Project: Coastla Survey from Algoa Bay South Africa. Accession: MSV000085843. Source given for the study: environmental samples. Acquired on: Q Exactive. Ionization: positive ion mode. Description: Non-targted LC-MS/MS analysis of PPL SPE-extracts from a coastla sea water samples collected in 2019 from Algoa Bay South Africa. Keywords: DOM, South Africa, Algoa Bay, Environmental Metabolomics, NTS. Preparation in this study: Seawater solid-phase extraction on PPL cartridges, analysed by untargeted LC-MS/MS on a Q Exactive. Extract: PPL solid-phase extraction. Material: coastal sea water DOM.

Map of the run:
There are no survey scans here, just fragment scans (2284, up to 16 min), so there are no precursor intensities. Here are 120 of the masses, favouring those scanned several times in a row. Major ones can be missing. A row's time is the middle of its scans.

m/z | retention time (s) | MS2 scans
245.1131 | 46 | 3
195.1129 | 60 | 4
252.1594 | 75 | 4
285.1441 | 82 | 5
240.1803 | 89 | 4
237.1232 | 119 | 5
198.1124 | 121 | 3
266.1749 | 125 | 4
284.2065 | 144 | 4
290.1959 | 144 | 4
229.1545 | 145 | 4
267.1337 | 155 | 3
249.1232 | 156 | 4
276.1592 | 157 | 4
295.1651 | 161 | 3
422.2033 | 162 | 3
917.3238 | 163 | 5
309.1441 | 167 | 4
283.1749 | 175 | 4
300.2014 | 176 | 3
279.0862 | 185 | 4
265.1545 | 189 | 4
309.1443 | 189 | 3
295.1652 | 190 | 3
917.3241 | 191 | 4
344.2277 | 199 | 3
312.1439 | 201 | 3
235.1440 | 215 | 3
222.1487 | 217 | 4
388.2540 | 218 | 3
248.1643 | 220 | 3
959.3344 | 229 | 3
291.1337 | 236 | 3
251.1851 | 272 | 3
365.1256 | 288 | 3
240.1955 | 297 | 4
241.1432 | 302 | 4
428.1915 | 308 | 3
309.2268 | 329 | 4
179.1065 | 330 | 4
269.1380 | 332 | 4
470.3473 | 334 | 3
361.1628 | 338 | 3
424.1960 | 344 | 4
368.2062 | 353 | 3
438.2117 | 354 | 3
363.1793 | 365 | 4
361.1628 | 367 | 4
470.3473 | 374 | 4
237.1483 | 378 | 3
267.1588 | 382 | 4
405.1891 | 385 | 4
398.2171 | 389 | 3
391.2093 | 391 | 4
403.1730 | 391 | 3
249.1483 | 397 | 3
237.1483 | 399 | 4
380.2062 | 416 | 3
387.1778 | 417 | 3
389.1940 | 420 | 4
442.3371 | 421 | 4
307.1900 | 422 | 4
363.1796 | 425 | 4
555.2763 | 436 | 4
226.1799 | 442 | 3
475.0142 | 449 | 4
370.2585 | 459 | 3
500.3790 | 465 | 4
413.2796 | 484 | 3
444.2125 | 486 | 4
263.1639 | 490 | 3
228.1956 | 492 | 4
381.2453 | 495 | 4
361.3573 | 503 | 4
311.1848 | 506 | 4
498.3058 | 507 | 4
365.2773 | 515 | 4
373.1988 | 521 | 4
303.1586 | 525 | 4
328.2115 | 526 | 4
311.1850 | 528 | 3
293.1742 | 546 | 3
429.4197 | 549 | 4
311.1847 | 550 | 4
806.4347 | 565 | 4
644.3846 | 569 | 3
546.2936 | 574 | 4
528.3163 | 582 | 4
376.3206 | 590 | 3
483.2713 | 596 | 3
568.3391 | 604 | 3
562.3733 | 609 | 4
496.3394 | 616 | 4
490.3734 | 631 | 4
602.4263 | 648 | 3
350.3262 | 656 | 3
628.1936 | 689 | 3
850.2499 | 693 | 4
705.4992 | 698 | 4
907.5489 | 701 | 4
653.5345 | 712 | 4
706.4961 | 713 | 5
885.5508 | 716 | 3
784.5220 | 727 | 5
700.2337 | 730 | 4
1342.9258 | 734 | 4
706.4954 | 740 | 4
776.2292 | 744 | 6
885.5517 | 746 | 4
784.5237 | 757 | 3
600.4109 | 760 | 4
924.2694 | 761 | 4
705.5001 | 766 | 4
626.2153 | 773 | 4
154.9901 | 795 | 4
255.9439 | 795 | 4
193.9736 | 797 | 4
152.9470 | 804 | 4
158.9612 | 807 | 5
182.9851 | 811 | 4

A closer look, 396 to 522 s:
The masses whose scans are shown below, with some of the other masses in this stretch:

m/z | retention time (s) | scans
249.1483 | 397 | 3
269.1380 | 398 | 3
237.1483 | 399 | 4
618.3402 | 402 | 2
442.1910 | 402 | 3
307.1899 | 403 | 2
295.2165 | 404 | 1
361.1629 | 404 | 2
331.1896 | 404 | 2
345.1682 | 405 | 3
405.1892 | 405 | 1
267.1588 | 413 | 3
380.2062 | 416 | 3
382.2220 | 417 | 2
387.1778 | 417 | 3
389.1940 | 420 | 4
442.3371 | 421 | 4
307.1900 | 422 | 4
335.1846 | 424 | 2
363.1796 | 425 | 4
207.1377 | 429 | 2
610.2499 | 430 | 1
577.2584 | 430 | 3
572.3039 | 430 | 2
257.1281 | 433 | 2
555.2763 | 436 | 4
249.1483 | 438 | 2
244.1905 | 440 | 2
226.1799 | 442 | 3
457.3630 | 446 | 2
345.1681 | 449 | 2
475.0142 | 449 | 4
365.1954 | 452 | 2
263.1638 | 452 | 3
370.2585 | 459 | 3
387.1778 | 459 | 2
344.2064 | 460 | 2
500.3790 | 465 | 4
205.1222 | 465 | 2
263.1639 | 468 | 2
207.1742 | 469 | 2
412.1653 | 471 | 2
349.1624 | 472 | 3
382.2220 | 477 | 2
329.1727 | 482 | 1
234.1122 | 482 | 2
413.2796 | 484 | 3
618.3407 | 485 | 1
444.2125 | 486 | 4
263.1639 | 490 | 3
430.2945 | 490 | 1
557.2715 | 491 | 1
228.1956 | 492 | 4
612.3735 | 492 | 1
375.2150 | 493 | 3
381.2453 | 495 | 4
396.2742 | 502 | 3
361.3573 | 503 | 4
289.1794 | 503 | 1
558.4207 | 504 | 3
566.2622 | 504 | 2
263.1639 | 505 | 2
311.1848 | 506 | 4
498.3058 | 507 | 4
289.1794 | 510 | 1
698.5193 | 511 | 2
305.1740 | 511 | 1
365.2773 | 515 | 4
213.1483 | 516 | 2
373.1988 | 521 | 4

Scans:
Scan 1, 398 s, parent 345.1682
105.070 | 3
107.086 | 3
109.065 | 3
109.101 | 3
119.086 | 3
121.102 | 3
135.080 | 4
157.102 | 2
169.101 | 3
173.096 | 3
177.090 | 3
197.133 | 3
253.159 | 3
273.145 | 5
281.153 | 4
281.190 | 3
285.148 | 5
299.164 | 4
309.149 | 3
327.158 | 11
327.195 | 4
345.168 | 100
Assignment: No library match. No confident formula. Precursor loses H2O to 327.158, CH2O2 to 299.164, C2H4O2 to 285.148, CH2O2 + H2O to 281.153. Small ions: 169.101 C13H13+, 157.102 C12H13+, 135.080 C9H11O+, 121.102 C9H13+, 119.086 C9H11+, 109.101 C8H13+, 109.065 C7H9O+, 107.086 C8H11+, 105.070 C8H9+.

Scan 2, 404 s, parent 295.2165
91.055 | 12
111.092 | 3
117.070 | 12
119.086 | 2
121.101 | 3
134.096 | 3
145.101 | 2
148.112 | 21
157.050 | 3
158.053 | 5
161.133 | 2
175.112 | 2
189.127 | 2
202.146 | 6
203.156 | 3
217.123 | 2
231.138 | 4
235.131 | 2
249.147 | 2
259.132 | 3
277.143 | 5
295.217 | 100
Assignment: Ion formula C20H27N2+; adduct and structure open. Estimated probability 0.99.
Peaks: 91.055 = C7H7+; 111.092 = C6H11N2+; 117.070 = C9H9+; 119.086 = C9H11+; 121.101 = C9H13+; 134.096 = C9H12N+; 145.101 = C11H13+; 148.112 = C10H14N+; 161.133 = C12H17+; 202.146 = C13H18N2+•; 295.217 = C20H27N2+ precursor

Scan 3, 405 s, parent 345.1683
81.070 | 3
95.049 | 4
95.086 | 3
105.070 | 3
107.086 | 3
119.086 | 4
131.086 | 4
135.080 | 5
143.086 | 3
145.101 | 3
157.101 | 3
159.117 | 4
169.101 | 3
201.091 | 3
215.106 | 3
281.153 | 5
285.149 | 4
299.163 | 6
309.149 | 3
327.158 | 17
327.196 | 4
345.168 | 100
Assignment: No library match. No confident formula. Precursor loses H2O to 327.158, CH2O2 to 299.163, C2H4O2 to 285.149, CH2O2 + H2O to 281.153. Small ions: 169.101 C13H13+, 159.117 C12H15+, 157.101 C12H13+, 145.101 C11H13+, 143.086 C11H11+, 135.080 C9H11O+, 131.086 C10H11+, 119.086 C9H11+, 107.086 C8H11+, 105.070 C8H9+, 95.086 C7H11+, 95.049 C6H7O+, 81.070 C6H9+.

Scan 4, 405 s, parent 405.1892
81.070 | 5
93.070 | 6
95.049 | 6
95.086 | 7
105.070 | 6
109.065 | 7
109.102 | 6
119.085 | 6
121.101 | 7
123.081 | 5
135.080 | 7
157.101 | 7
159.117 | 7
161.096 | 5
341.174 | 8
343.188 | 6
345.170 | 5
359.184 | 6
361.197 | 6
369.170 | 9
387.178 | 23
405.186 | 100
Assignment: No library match. No confident formula. Precursor loses 2 H2O to 369.170, CH2O2 to 359.184, C2H4O2 to 345.170, CH2O2 + H2O to 341.174. Small ions: 161.096 C11H13O+, 159.117 C12H15+, 157.101 C12H13+, 123.081 C8H11O+, 121.101 C9H13+, 119.085 C9H11+, 109.102 C8H13+, 109.065 C7H9O+, 105.070 C8H9+, 95.086 C7H11+, 95.049 C6H7O+, 93.070 C7H9+, 81.070 C6H9+.

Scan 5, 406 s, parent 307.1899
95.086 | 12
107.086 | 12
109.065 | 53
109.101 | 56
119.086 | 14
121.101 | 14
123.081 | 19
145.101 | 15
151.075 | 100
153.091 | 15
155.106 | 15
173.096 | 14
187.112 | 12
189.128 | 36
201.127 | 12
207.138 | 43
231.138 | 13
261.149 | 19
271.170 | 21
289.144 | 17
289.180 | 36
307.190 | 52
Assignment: Ion formula C18H27O4+; adduct and structure open. Estimated probability 0.99.
Peaks: 95.086 = C7H11+; 107.086 = C8H11+; 109.065 = C7H9O+; 109.101 = C8H13+; 119.086 = C9H11+; 121.101 = C9H13+; 123.081 = C8H11O+; 145.101 = C11H13+; 151.075 = C9H11O2+; 153.091 = C9H13O2+; 155.106 = C9H15O2+; 173.096 = C12H13O+; 187.112 = C13H15O+; 189.128 = C13H17O+; 201.127 = C14H17O+; 207.138 = C13H19O2+; 231.138 = C15H19O2+; 261.149 = C16H21O3+; 271.170 = C18H23O2+; 289.180 = C18H25O3+; 307.190 = C18H27O4+ precursor

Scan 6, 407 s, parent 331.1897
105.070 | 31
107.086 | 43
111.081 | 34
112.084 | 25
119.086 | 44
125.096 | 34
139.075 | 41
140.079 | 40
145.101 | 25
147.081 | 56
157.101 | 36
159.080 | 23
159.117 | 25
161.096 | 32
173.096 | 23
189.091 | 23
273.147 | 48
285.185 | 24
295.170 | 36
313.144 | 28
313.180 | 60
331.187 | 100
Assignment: Ion formula C20H27O4+; adduct and structure open. Estimated probability 0.99.
Peaks: 105.070 = C8H9+; 107.086 = C8H11+; 111.081 = C7H11O+; 119.086 = C9H11+; 125.096 = C8H13O+; 139.075 = C8H11O2+; 145.101 = C11H13+; 147.081 = C10H11O+; 157.101 = C12H13+; 159.080 = C11H11O+; 159.117 = C12H15+; 161.096 = C11H13O+; 173.096 = C12H13O+; 189.091 = C12H13O2+; 285.185 = C19H25O2+; 295.170 = C20H23O2+; 313.180 = C20H25O3+

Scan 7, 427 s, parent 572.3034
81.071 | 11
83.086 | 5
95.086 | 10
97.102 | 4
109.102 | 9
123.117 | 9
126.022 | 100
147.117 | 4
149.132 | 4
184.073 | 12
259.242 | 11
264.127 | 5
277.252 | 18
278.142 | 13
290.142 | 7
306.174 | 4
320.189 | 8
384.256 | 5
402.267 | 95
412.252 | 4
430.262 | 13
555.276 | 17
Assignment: Ion formula probably C24H50N3O8S2+. This ion alone may not settle the call. Estimated probability 0.74.
Peaks: 81.071 = C6H9+; 83.086 = C6H11+; 95.086 = C7H11+; 109.102 = C8H13+; 123.117 = C9H15+; 126.022 = C2H8NO3S+; 147.117 = C11H15+; 149.132 = C11H17+; 259.242 = C19H31+; 264.127 = C11H22NO4S+; 277.252 = C19H33O+; 306.174 = C14H28NO4S+; 320.189 = C15H30NO4S+; 402.267 = C21H40NO4S+; 412.252 = C22H38NO4S+; 430.262 = C22H40NO5S+

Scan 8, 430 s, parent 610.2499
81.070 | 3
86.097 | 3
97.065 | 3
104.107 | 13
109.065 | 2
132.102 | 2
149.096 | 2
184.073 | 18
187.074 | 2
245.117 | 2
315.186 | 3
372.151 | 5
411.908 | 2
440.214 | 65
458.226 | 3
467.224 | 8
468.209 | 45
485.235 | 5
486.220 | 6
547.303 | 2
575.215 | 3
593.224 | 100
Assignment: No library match. Formula candidates: C33H41ClN3O4S+, score 0.23. Small ions: 104.107 C5H14NO+.

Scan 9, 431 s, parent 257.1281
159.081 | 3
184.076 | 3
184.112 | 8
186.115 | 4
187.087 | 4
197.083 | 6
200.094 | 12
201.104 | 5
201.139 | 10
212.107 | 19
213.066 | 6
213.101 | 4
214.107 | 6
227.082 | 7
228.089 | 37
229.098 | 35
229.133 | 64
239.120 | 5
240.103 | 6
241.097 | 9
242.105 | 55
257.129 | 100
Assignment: Ion formula C15H17N2O2+; adduct and structure open. Estimated probability 1.00.
Peaks: 159.081 = C11H11O+; 184.076 = C12H10NO+; 184.112 = C13H14N+; 187.087 = C11H11N2O+; 200.094 = C12H12N2O+•; 201.104 = C12H13N2O+; 201.139 = C13H17N2+; 212.107 = C14H14NO+; 213.066 = C12H9N2O2+; 227.082 = C13H11N2O2+; 229.098 = C13H13N2O2+; 229.133 = C14H17N2O+; 240.103 = C15H14NO2+; 241.097 = C14H13N2O2+; 242.105 = C14H14N2O2+•; 257.129 = C15H17N2O2+ precursor

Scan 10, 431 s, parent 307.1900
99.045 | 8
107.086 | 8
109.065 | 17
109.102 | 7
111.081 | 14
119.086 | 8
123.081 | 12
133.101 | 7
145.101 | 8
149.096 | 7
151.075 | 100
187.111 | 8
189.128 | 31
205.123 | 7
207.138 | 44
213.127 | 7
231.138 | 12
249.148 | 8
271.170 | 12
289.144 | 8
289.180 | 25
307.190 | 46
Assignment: Ion formula C18H27O4+; adduct and structure open. Estimated probability 1.00.
Peaks: 99.045 = C5H7O2+; 107.086 = C8H11+; 109.065 = C7H9O+; 109.102 = C8H13+; 111.081 = C7H11O+; 119.086 = C9H11+; 123.081 = C8H11O+; 133.101 = C10H13+; 145.101 = C11H13+; 149.096 = C10H13O+; 151.075 = C9H11O2+; 187.111 = C13H15O+; 189.128 = C13H17O+; 205.123 = C13H17O2+; 207.138 = C13H19O2+; 213.127 = C15H17O+; 231.138 = C15H19O2+; 271.170 = C18H23O2+; 289.180 = C18H25O3+; 307.190 = C18H27O4+ precursor

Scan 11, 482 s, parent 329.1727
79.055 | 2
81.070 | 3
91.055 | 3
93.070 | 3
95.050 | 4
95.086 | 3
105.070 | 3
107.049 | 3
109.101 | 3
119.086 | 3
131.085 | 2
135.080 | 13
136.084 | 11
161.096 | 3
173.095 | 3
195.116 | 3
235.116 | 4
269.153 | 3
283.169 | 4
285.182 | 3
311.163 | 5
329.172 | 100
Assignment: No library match. No confident formula. Precursor loses H2O to 311.163, CH2O2 to 283.169, C2H4O2 to 269.153. Small ions: 135.080 C9H11O+, 131.085 C10H11+, 119.086 C9H11+, 109.101 C8H13+, 107.049 C7H7O+, 105.070 C8H9+, 95.086 C7H11+, 95.050 C6H7O+, 93.070 C7H9+, 91.055 C7H7+, 81.070 C6H9+, 79.055 C6H7+. Possible markers: 91.055 (benzyl or tropylium).

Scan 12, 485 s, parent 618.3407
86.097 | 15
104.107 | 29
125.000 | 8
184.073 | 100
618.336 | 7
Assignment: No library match. Formula candidates: C30H53NO10P+, score 0.57. Top candidate: [M+H]+ of C30H52NO10P. Assuming C30H53NO10P+: assigned ions: 184.073 C5H15NO4P+, 125.000 C2H6O4P+, 104.107 C5H14NO+, 86.097 C5H12N+.

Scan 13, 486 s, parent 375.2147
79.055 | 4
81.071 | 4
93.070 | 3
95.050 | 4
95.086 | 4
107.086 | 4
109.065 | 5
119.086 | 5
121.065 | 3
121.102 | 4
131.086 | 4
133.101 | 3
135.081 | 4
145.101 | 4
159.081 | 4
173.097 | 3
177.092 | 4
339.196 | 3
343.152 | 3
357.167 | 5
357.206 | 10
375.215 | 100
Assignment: Ion formula probably C20H32NaO5+. This scan alone may not settle the call. Estimated probability 0.51.
Peaks: 79.055 = C6H7+; 81.071 = C6H9+; 93.070 = C7H9+; 95.050 = C6H7O+; 95.086 = C7H11+; 107.086 = C8H11+; 109.065 = C7H9O+; 119.086 = C9H11+; 121.065 = C8H9O+; 121.102 = C9H13+; 131.086 = C10H11+; 133.101 = C10H13+; 135.081 = C9H11O+; 145.101 = C11H13+; 159.081 = C11H11O+; 173.097 = C12H13O+; 177.092 = C11H13O2+; 375.215 = C20H32NaO5+ precursor

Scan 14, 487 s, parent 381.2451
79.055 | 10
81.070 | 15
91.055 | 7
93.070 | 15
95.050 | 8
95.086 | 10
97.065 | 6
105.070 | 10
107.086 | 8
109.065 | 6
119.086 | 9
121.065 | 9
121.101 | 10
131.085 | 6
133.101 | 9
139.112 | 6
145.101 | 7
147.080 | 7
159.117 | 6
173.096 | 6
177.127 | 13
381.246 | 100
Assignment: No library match. No confident formula. Small ions: 173.096 C12H13O+, 159.117 C12H15+, 147.080 C10H11O+, 145.101 C11H13+, 139.112 C9H15O+, 133.101 C10H13+, 131.085 C10H11+, 121.101 C9H13+, 121.065 C8H9O+, 119.086 C9H11+, 109.065 C7H9O+, 107.086 C8H11+, 105.070 C8H9+, 97.065 C6H9O+, 95.086 C7H11+, 95.050 C6H7O+, 93.070 C7H9+, 91.055 C7H7+, 81.070 C6H9+, 79.055 C6H7+. Possible markers: 91.055 (benzyl or tropylium).

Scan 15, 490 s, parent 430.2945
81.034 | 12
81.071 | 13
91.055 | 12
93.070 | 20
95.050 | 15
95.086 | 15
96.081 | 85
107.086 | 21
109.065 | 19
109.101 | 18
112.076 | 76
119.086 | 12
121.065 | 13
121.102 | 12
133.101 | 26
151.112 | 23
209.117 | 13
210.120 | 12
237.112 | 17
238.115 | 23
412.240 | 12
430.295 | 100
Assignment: Ion formula probably C26H40NO4+. This scan alone may not settle the call. Estimated probability 0.83.
Peaks: 81.034 = C5H5O+; 81.071 = C6H9+; 91.055 = C7H7+; 93.070 = C7H9+; 95.050 = C6H7O+; 95.086 = C7H11+; 96.081 = C6H10N+; 107.086 = C8H11+; 109.065 = C7H9O+; 109.101 = C8H13+; 112.076 = C6H10NO+; 119.086 = C9H11+; 121.065 = C8H9O+; 121.102 = C9H13+; 133.101 = C10H13+; 151.112 = C10H15O+; 209.117 = C12H17O3+; 237.112 = C13H17O4+; 430.295 = C26H40NO4+ precursor

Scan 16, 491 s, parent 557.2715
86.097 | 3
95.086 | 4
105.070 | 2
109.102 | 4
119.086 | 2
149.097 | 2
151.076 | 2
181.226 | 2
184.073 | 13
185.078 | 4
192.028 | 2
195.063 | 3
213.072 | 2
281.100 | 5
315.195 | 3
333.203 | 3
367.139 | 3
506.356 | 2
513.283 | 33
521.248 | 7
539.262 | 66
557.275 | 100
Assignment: Ion C29H42NaO9+, likely [M+Na]+ of C29H42O9; structure open. Estimated probability 0.79.
Peaks: 95.086 = C7H11+; 109.102 = C8H13+; 281.100 = C12H18NaO6+; 315.195 = C20H27O3+; 367.139 = C18H23O8+; 513.283 = C28H42NaO7+; 539.262 = C29H40NaO8+; 557.275 = C29H42NaO9+ precursor
Ranked candidates for C29H42O9 [M+Na]+: Micrandilactone C, CC1=CC(C(O)C(C)C2CC(O)C3(O)C4CCC5C(C)(C)OC6CC(=O)OC65CC4(O)CCC23C)OC1=O: 0.15; other: 0.85

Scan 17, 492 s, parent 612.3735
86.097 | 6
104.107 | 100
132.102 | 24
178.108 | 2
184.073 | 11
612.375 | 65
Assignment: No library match. Formula candidates: C32H54NO10+, score 0.88. Top candidate: [M+H]+ of C32H53NO10. Assuming C32H54NO10+: fragments: 132.102 C6H14NO2+, 104.107 C5H14NO+, 86.097 C5H12N+.

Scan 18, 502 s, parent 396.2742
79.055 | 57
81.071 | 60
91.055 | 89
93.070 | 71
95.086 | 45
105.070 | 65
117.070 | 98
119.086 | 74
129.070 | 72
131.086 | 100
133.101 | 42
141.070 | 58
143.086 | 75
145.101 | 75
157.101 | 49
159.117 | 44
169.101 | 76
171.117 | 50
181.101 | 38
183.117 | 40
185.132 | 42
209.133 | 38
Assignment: Ion formula C22H38NO5+; adduct and structure open. Estimated probability 1.00.
Peaks: 79.055 = C6H7+; 81.071 = C6H9+; 91.055 = C7H7+; 93.070 = C7H9+; 95.086 = C7H11+; 105.070 = C8H9+; 117.070 = C9H9+; 119.086 = C9H11+; 129.070 = C10H9+; 131.086 = C10H11+; 133.101 = C10H13+; 141.070 = C11H9+; 143.086 = C11H11+; 145.101 = C11H13+; 157.101 = C12H13+; 159.117 = C12H15+; 169.101 = C13H13+; 171.117 = C13H15+; 181.101 = C14H13+; 183.117 = C14H15+; 185.132 = C14H17+; 209.133 = C16H17+

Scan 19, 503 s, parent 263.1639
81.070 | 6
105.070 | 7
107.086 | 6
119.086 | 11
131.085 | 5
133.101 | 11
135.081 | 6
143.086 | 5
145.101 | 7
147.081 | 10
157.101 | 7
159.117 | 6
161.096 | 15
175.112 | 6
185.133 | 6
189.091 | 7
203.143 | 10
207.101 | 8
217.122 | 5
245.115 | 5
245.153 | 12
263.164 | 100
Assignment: Ion formula C16H23O3+; adduct and structure open. Estimated probability 1.00.
Peaks: 81.070 = C6H9+; 105.070 = C8H9+; 107.086 = C8H11+; 119.086 = C9H11+; 131.085 = C10H11+; 133.101 = C10H13+; 135.081 = C9H11O+; 143.086 = C11H11+; 145.101 = C11H13+; 147.081 = C10H11O+; 157.101 = C12H13+; 159.117 = C12H15+; 161.096 = C11H13O+; 175.112 = C12H15O+; 185.133 = C14H17+; 189.091 = C12H13O2+; 203.143 = C14H19O+; 207.101 = C12H15O3+; 217.122 = C14H17O2+; 245.153 = C16H21O2+; 263.164 = C16H23O3+ precursor

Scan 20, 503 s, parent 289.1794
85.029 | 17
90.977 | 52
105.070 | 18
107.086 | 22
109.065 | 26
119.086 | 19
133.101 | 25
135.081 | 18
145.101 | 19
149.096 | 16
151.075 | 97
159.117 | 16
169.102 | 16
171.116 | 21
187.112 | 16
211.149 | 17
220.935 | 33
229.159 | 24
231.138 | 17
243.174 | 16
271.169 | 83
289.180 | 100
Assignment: Ion formula C18H25O3+; adduct and structure open. Estimated probability 1.00.
Peaks: 85.029 = C4H5O2+; 105.070 = C8H9+; 107.086 = C8H11+; 109.065 = C7H9O+; 119.086 = C9H11+; 133.101 = C10H13+; 135.081 = C9H11O+; 145.101 = C11H13+; 149.096 = C10H13O+; 151.075 = C9H11O2+; 159.117 = C12H15+; 169.102 = C13H13+; 171.116 = C13H15+; 187.112 = C13H15O+; 211.149 = C16H19+; 229.159 = C16H21O+; 231.138 = C15H19O2+; 243.174 = C17H23O+; 271.169 = C18H23O2+; 289.180 = C18H25O3+ precursor

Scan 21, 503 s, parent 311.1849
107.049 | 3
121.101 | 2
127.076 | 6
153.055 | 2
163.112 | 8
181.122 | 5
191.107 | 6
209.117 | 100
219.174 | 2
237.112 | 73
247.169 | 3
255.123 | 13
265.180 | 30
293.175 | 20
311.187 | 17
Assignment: Ion formula C17H27O5+; adduct and structure open. Estimated probability 0.94.
Peaks: 127.076 = C7H11O2+; 163.112 = C11H15O+; 181.122 = C11H17O2+; 191.107 = C12H15O2+; 209.117 = C12H17O3+; 237.112 = C13H17O4+; 255.123 = C13H19O5+; 265.180 = C16H25O3+; 293.175 = C17H25O4+; 311.187 = C17H27O5+ precursor

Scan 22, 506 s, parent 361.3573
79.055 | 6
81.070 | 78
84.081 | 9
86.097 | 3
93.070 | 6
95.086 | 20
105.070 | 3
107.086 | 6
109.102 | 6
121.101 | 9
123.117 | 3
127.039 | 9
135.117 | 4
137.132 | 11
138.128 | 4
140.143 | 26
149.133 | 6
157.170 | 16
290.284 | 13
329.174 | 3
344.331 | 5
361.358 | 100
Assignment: Ion C24H45N2+, likely [M+H]+ of C24H44N2; structure open. Estimated probability 0.96.
Peaks: 79.055 = C6H7+; 81.070 = C6H9+; 84.081 = C5H10N+; 93.070 = C7H9+; 95.086 = C7H11+; 107.086 = C8H11+; 109.102 = C8H13+; 121.101 = C9H13+; 135.117 = C10H15+; 137.132 = C10H17+; 138.128 = C9H16N+; 140.143 = C9H18N+; 149.133 = C11H17+; 157.170 = C9H21N2+; 290.284 = C20H36N+; 344.331 = C24H42N+; 361.358 = C24H45N2+ precursor
Ranked candidates for C24H44N2 [M+H]+: CC(C)=CCCC(C)=CCCC(C)=CCN(CC=C(C)C)CCCCN (in silico): 0.21; other: 0.79

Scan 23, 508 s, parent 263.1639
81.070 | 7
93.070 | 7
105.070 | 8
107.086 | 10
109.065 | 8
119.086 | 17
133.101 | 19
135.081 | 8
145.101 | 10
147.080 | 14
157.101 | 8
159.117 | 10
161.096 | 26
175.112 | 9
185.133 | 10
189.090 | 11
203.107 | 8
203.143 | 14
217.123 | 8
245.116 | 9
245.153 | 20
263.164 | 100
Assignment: Ion formula C16H23O3+; adduct and structure open. Estimated probability 1.00.
Peaks: 81.070 = C6H9+; 93.070 = C7H9+; 105.070 = C8H9+; 107.086 = C8H11+; 109.065 = C7H9O+; 119.086 = C9H11+; 133.101 = C10H13+; 135.081 = C9H11O+; 145.101 = C11H13+; 147.080 = C10H11O+; 157.101 = C12H13+; 159.117 = C12H15+; 161.096 = C11H13O+; 175.112 = C12H15O+; 185.133 = C14H17+; 189.090 = C12H13O2+; 203.107 = C13H15O2+; 203.143 = C14H19O+; 217.123 = C14H17O2+; 263.164 = C16H23O3+ precursor

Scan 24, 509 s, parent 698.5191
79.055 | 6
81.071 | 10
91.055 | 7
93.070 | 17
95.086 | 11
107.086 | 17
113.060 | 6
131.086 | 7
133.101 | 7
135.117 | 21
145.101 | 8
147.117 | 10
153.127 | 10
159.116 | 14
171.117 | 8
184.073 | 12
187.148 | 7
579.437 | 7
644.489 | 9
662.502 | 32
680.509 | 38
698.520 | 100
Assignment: Level 4: C39H71NO9 | [M+H]+.
Peaks: 79.055 = C6H7+; 81.071 = C6H9+; 91.055 = C7H7+; 93.070 = C7H9+; 95.086 = C7H11+; 107.086 = C8H11+; 113.060 = C6H9O2+; 131.086 = C10H11+; 133.101 = C10H13+; 135.117 = C10H15+; 145.101 = C11H13+; 147.117 = C11H15+; 153.127 = C10H17O+; 159.116 = C12H15+; 171.117 = C13H15+; 187.148 = C14H19+; 644.489 = C39H66NO6+; 662.502 = C39H68NO7+; 680.509 = C39H70NO8+; 698.520 = C39H72NO9+ precursor

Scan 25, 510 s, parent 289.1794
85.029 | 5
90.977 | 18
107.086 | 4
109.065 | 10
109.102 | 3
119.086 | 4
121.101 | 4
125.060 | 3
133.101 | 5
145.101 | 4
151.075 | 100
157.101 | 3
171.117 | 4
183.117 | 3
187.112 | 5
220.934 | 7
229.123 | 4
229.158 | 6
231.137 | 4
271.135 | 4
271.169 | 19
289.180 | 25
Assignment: Ion formula C18H25O3+; adduct and structure open. Estimated probability 1.00.
Peaks: 85.029 = C4H5O2+; 107.086 = C8H11+; 109.065 = C7H9O+; 119.086 = C9H11+; 133.101 = C10H13+; 151.075 = C9H11O2+; 171.117 = C13H15+; 187.112 = C13H15O+; 229.123 = C15H17O2+; 271.169 = C18H23O2+; 289.180 = C18H25O3+ precursor

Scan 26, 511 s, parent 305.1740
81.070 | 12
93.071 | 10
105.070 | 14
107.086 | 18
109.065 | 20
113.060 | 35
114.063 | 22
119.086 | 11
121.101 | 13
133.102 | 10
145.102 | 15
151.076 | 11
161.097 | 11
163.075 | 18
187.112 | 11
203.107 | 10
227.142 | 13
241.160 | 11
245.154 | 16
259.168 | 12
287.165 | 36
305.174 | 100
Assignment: Ion formula C18H25O4+; adduct and structure open. Estimated probability 0.99.
Peaks: 81.070 = C6H9+; 93.071 = C7H9+; 105.070 = C8H9+; 107.086 = C8H11+; 109.065 = C7H9O+; 113.060 = C6H9O2+; 119.086 = C9H11+; 121.101 = C9H13+; 133.102 = C10H13+; 145.102 = C11H13+; 151.076 = C9H11O2+; 161.097 = C11H13O+; 163.075 = C10H11O2+; 187.112 = C13H15O+; 203.107 = C13H15O2+; 241.160 = C17H21O+; 245.154 = C16H21O2+; 287.165 = C18H23O3+; 305.174 = C18H25O4+ precursor

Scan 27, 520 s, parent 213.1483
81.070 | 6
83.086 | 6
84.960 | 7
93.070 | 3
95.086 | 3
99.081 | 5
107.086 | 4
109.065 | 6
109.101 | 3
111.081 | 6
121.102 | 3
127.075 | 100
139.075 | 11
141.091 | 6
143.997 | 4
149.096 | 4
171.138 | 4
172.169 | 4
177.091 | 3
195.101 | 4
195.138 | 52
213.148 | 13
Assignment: Ion formula C12H21O3+; adduct and structure open. Estimated probability 1.00.
Peaks: 81.070 = C6H9+; 83.086 = C6H11+; 99.081 = C6H11O+; 109.065 = C7H9O+; 111.081 = C7H11O+; 127.075 = C7H11O2+; 139.075 = C8H11O2+; 141.091 = C8H13O2+; 149.096 = C10H13O+; 195.138 = C12H19O2+; 213.148 = C12H21O3+ precursor

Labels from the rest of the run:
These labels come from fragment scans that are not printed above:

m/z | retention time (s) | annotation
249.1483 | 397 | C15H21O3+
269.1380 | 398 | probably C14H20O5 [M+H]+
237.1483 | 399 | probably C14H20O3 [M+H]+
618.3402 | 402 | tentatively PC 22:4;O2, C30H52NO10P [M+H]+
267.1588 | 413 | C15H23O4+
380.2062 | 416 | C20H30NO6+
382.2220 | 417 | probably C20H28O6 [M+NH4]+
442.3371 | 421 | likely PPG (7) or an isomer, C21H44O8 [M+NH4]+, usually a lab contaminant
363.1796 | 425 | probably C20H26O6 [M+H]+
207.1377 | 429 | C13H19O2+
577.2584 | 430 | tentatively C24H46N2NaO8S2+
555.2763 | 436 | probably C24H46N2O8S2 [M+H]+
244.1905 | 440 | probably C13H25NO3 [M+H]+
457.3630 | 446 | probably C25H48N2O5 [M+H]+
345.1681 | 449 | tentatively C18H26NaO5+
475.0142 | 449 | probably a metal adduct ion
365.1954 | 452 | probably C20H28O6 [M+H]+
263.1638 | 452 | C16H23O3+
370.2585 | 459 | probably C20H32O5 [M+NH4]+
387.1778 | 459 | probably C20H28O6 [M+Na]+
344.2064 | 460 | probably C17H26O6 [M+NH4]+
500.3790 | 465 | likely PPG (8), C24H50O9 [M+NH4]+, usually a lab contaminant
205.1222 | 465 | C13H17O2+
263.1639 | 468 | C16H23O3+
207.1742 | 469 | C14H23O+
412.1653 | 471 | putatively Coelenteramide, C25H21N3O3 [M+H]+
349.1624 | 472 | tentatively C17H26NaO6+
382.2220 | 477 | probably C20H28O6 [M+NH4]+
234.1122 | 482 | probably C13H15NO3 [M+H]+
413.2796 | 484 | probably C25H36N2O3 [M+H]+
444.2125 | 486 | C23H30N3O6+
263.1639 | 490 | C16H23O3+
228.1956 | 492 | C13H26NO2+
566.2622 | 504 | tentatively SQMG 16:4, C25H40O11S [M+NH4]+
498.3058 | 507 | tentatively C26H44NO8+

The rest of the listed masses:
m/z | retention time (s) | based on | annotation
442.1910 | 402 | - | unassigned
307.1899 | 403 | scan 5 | C18H27O4+
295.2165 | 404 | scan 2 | C20H27N2+
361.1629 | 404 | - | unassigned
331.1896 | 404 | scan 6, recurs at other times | C20H27O4+ (perhaps background, or a peak's tail)
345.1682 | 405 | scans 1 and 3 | unassigned
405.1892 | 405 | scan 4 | unassigned
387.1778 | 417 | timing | probably [M+Na]+ of the molecule that gives 382.2220 (C20H28O6)
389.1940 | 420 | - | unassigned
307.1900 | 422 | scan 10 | C18H27O4+
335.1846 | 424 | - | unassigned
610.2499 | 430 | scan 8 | unassigned
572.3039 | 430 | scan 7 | tentatively C24H50N3O8S2+
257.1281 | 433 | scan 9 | C15H17N2O2+
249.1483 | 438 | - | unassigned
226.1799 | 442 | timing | probably [M+H-H2O]+ of the molecule that gives 244.1905 (C13H25NO3)
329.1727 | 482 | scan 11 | unassigned
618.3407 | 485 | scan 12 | unassigned
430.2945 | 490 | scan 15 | tentatively C26H40NO4+
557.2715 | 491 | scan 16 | probably C29H42O9 [M+Na]+
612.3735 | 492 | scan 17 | unassigned
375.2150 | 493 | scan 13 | tentatively C20H32NaO5+
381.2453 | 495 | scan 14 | unassigned
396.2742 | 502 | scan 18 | C22H38NO5+
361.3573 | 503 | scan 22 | probably C24H44N2 [M+H]+
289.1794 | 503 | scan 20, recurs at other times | C18H25O3+ (perhaps background, or a peak's tail)
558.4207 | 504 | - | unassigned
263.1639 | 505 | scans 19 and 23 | C16H23O3+
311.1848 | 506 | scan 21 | C17H27O5+
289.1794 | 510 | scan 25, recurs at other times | C18H25O3+ (perhaps background, or a peak's tail)
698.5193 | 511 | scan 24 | probably C39H71NO9 [M+H]+
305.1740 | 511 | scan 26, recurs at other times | C18H25O4+ (perhaps background, or a peak's tail)
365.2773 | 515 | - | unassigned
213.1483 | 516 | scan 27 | C12H21O3+
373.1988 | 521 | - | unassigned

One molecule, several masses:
- At 417 s, 2 masses probably come from one molecule, C20H28O6: 382.2220 [M+NH4]+ and 387.1778 [M+Na]+.
- At 440 s, 2 masses probably come from one molecule, C13H25NO3: 244.1905 [M+H]+ and 226.1799 [M+H-H2O]+.